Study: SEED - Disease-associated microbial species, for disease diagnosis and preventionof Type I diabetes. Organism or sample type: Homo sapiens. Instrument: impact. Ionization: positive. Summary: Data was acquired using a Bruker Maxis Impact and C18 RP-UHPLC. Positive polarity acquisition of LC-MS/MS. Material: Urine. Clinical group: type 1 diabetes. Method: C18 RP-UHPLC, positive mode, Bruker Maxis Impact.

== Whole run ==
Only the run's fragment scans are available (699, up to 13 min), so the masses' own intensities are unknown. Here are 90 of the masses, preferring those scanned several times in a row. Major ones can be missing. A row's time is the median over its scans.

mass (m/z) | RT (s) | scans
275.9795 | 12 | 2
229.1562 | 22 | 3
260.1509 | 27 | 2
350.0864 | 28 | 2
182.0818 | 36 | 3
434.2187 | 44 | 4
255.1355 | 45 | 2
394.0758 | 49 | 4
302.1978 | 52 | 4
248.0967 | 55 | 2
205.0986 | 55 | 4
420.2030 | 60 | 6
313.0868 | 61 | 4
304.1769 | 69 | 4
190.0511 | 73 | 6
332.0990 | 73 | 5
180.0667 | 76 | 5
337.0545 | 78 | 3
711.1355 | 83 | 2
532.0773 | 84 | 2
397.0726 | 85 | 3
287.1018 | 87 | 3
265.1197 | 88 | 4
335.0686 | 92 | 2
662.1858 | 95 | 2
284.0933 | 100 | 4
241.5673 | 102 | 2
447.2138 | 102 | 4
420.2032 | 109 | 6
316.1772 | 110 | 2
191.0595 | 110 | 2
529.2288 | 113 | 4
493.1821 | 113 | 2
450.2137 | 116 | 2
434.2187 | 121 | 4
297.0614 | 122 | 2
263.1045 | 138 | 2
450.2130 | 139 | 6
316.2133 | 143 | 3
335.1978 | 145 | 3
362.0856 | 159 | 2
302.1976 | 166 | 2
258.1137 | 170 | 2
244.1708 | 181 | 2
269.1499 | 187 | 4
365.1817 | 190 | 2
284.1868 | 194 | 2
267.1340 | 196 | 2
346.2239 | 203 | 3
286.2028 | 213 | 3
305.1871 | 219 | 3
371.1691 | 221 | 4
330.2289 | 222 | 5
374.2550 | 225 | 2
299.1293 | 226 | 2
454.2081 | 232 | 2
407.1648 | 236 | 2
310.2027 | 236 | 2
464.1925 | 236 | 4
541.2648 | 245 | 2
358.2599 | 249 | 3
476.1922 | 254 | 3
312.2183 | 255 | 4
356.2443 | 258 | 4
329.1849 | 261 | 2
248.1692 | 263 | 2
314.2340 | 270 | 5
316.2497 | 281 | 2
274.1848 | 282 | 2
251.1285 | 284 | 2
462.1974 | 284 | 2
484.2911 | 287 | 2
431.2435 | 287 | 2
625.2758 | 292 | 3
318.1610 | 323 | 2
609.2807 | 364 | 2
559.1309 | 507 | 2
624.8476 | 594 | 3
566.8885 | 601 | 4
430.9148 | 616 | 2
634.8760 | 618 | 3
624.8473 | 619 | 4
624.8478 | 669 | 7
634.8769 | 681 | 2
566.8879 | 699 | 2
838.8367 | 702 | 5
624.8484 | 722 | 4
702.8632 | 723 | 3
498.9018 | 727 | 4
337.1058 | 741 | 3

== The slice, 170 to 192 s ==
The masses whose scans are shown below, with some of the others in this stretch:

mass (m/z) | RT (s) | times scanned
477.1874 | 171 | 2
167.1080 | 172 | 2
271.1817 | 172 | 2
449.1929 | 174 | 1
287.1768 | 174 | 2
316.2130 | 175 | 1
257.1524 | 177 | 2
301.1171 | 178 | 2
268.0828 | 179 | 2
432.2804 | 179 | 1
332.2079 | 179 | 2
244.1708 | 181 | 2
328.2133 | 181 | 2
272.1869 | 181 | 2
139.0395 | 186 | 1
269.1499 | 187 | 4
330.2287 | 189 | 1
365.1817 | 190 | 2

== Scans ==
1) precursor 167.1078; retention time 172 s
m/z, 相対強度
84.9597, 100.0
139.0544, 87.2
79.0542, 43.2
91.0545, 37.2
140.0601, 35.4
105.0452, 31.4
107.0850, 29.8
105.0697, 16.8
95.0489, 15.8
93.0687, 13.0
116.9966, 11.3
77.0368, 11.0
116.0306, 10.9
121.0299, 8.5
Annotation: Ion C10H15O2+, likely [M+H]+ of C10H14O2; structure open.

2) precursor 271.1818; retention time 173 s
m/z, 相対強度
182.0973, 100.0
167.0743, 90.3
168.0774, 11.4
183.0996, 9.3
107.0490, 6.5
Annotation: Likely Doxylamine, CN(C)CCOC(C)(c1ccccc1)c1ccccn1 or a close isomer (C17H22N2O, [M+H]+). (p = 0.77).
Ranked candidates for C17H22N2O [M+H]+:
Doxylamine, CN(C)CCOC(C)(c1ccccc1)c1ccccn1 45%
not listed 55%

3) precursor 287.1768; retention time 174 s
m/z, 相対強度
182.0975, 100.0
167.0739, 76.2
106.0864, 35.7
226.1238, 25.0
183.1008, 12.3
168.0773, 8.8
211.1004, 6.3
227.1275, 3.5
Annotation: [M+H]+ of C17H22N2O2, probably CC(OCC[N+](C)(C)[O-])(c1ccccc1)c1ccccn1. (p = 0.72). Class: Benzene and substituted derivatives.
Ranked candidates for C17H22N2O2 [M+H]+:
CC(OCC[N+](C)(C)[O-])(c1ccccc1)c1ccccn1 72%
not listed 28%

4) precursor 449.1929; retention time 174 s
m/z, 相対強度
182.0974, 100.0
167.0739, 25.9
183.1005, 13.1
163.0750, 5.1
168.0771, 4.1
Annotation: No confident match or formula.

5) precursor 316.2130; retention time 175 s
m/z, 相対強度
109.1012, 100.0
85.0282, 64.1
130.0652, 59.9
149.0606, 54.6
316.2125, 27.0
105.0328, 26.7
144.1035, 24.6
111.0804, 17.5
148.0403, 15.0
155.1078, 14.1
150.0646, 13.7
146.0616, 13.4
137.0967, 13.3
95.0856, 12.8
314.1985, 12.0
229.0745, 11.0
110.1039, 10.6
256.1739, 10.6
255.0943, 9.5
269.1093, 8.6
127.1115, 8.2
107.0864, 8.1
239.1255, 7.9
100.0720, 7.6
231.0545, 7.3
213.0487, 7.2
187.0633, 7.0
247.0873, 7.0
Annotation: Level 3: CAR 9:1;O | C16H29NO5 | [M+H]+. Only the carbons, unsaturation and extra oxygens of the chain are known.

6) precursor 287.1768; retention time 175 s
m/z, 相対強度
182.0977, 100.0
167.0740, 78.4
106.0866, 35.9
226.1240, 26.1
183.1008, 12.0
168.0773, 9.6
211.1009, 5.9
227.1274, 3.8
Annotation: [M+H]+ of C17H22N2O2, probably CC(OCC[N+](C)(C)[O-])(c1ccccc1)c1ccccn1. (p = 0.72).
Ranked candidates for C17H22N2O2 [M+H]+:
CC(OCC[N+](C)(C)[O-])(c1ccccc1)c1ccccn1 72%
not listed 28%

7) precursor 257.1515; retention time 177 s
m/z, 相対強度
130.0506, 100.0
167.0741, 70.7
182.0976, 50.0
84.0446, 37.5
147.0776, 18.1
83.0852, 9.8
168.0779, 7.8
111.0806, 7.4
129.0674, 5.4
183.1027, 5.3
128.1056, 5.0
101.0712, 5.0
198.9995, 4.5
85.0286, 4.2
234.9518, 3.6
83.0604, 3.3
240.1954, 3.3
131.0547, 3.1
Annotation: The ion is C12H21N2O4+. (p = 0.99).
Ranked candidates for C12H20N2O4 [M+H]+:
C=CCCCCC(=O)NC(CCC(N)=O)C(=O)O (in silico) 12%
N(2)-[(2E)-3-methylhex-2-enoyl]-glutamine, CCCC(C)=CC(=O)NC(CCC(N)=O)C(=O)O 6%
not listed 82%

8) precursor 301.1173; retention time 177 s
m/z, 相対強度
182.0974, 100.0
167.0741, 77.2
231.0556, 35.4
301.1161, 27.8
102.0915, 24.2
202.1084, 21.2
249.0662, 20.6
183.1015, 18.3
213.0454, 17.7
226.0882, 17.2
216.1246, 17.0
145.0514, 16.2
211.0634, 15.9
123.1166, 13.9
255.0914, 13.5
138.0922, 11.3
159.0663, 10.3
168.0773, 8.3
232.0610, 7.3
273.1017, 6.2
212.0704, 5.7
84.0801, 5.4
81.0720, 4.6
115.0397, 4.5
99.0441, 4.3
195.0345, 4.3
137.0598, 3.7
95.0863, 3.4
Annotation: By mass alone: 138.0922 C8H12NO+, 123.1166 C9H15+.

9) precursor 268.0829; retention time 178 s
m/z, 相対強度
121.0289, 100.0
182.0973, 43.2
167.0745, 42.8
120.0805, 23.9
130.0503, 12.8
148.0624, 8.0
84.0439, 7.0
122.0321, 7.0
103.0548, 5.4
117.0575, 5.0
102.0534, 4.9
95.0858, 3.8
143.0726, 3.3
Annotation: Ion C12H14NO6+, likely [M+H]+ of C12H13NO6; structure open. (p = 0.98).
Ranked candidates for C12H13NO6 [M+H]+:
2-[(2-hydroxybenzoyl)amino]pentanedioic acid, O=C(O)CCC(NC(=O)c1ccccc1O)C(=O)O 26%
2-[(4-hydroxybenzoyl)amino]pentanedioic acid, O=C(O)CCC(NC(=O)c1ccc(O)cc1)C(=O)O 12%
not listed 62%

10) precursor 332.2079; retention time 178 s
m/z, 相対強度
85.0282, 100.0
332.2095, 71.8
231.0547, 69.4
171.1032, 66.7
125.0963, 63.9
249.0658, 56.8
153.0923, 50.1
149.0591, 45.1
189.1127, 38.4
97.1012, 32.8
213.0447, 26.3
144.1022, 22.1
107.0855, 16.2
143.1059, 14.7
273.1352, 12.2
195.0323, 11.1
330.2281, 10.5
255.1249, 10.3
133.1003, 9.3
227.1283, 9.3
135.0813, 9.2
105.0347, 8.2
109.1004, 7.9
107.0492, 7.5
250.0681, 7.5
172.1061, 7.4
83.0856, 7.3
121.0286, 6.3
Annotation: [M+H]+ of CAR 9:1;O2, C16H29NO6 (rule-based lipid annotation). The places of the oxygens and of any double bond are not determined.

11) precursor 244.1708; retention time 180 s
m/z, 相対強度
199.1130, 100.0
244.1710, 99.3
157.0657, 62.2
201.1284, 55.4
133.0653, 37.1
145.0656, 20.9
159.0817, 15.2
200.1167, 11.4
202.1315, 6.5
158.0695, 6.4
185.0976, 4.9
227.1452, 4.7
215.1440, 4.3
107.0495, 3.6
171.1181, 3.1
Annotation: Level 2: Norlevorphanol | C16H21NO | [M+H]+ | C1CNC2Cc3ccc(O)cc3C13CCCCC23

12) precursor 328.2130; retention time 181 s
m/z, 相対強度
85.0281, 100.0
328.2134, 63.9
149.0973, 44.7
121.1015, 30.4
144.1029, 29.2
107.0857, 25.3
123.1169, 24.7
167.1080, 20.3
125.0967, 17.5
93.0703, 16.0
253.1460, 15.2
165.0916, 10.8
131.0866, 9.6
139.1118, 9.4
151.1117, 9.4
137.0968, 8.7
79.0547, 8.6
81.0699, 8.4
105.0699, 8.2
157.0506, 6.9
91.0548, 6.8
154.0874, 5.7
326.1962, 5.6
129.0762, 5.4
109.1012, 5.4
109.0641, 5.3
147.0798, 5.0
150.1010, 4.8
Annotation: CAR 10:2;O, C17H29NO5, [M+H]+; acylcarnitine by its class-specific fragments.

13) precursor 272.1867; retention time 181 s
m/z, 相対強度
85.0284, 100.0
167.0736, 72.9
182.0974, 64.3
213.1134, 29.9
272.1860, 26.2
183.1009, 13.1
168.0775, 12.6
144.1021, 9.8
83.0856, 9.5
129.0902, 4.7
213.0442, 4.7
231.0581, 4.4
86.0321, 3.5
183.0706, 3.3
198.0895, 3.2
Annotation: [M+H]+ of CAR 7:1, C14H25NO4 (rule-based lipid annotation).

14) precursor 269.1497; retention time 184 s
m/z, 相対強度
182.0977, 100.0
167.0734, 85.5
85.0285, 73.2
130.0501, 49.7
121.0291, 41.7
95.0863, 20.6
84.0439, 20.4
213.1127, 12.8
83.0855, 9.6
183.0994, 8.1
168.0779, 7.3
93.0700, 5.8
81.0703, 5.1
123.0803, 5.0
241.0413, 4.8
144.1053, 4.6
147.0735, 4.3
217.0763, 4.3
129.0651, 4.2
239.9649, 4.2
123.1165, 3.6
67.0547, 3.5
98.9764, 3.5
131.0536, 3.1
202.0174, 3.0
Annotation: Ion C13H21N2O4+, likely [M+H]+ of C13H20N2O4; structure open. (p = 0.82)

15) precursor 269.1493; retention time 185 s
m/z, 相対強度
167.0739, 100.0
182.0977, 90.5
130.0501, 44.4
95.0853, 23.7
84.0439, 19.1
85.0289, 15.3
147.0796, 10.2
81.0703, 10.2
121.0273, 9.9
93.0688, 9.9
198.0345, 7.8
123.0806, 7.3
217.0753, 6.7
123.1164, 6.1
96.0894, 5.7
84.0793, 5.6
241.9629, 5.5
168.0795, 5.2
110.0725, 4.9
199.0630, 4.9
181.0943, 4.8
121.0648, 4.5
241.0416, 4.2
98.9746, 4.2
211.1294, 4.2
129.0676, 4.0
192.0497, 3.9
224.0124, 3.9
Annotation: Ion C13H21N2O4+, likely [M+H]+ of C13H20N2O4; structure open. (p = 0.81)

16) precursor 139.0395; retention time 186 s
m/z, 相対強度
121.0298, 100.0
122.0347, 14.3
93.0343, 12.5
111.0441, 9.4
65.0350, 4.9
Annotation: Mass differences fit H2O to 121.0298, CH2O2 to 93.0343. Tentatively Salicylic acid, O=C(O)c1ccccc1O (C7H6O3, [M+H]+). (p = 0.56).
Ranked candidates for C7H6O3 [M+H]+:
Salicylic acid, O=C(O)c1ccccc1O 56%
4-oxocyclohexa-1,5-diene-1-carboxylic acid, O=C1C=CC(C(=O)O)=CC1 4%
not listed 40%

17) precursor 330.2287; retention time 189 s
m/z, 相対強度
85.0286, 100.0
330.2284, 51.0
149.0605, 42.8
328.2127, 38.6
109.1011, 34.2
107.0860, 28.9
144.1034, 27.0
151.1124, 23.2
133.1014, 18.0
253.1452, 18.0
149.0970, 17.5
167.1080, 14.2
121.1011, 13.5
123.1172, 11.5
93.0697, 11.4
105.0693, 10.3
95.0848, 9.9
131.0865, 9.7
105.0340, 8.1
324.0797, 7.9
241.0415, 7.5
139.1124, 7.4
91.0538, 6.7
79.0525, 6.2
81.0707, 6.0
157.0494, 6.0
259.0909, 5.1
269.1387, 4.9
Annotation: acylcarnitine; CAR 10:1;O; C17H31NO5; [M+H]+.

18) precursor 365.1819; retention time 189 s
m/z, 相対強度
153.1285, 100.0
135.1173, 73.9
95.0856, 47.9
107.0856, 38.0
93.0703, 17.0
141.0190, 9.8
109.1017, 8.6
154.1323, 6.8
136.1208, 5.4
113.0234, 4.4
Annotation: Ion C16H29O9+, likely [M+H]+ of C16H28O9; structure open. (p = 0.90)

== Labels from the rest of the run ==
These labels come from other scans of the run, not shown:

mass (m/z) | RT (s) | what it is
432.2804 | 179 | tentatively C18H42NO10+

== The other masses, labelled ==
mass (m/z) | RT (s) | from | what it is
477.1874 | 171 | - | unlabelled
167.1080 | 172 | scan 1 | probably C10H14O2 [M+H]+
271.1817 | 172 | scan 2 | likely Doxylamine or an isomer, C17H22N2O [M+H]+
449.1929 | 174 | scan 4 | unlabelled
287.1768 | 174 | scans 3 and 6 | likely CC(OCC[N+](C)(C)[O-])(c1ccccc1)c1ccccn1, C17H22N2O2 [M+H]+
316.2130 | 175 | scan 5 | CAR 9:1;O, C16H29NO5 [M+H]+
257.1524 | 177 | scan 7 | C12H21N2O4+
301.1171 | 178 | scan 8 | unlabelled
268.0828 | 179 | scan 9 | probably C12H13NO6 [M+H]+
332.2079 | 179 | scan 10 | CAR 9:1;O2, C16H29NO6 [M+H]+
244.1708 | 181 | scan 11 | putatively Norlevorphanol, C16H21NO [M+H]+
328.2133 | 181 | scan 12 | CAR 10:2;O, C17H29NO5 [M+H]+
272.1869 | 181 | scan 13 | CAR 7:1, C14H25NO4 [M+H]+
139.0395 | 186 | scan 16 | tentatively Salicylic acid, C7H6O3 [M+H]+
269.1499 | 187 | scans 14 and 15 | probably C13H20N2O4 [M+H]+
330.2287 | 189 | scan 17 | CAR 10:1;O, C17H31NO5 [M+H]+
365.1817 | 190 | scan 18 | probably C16H28O9 [M+H]+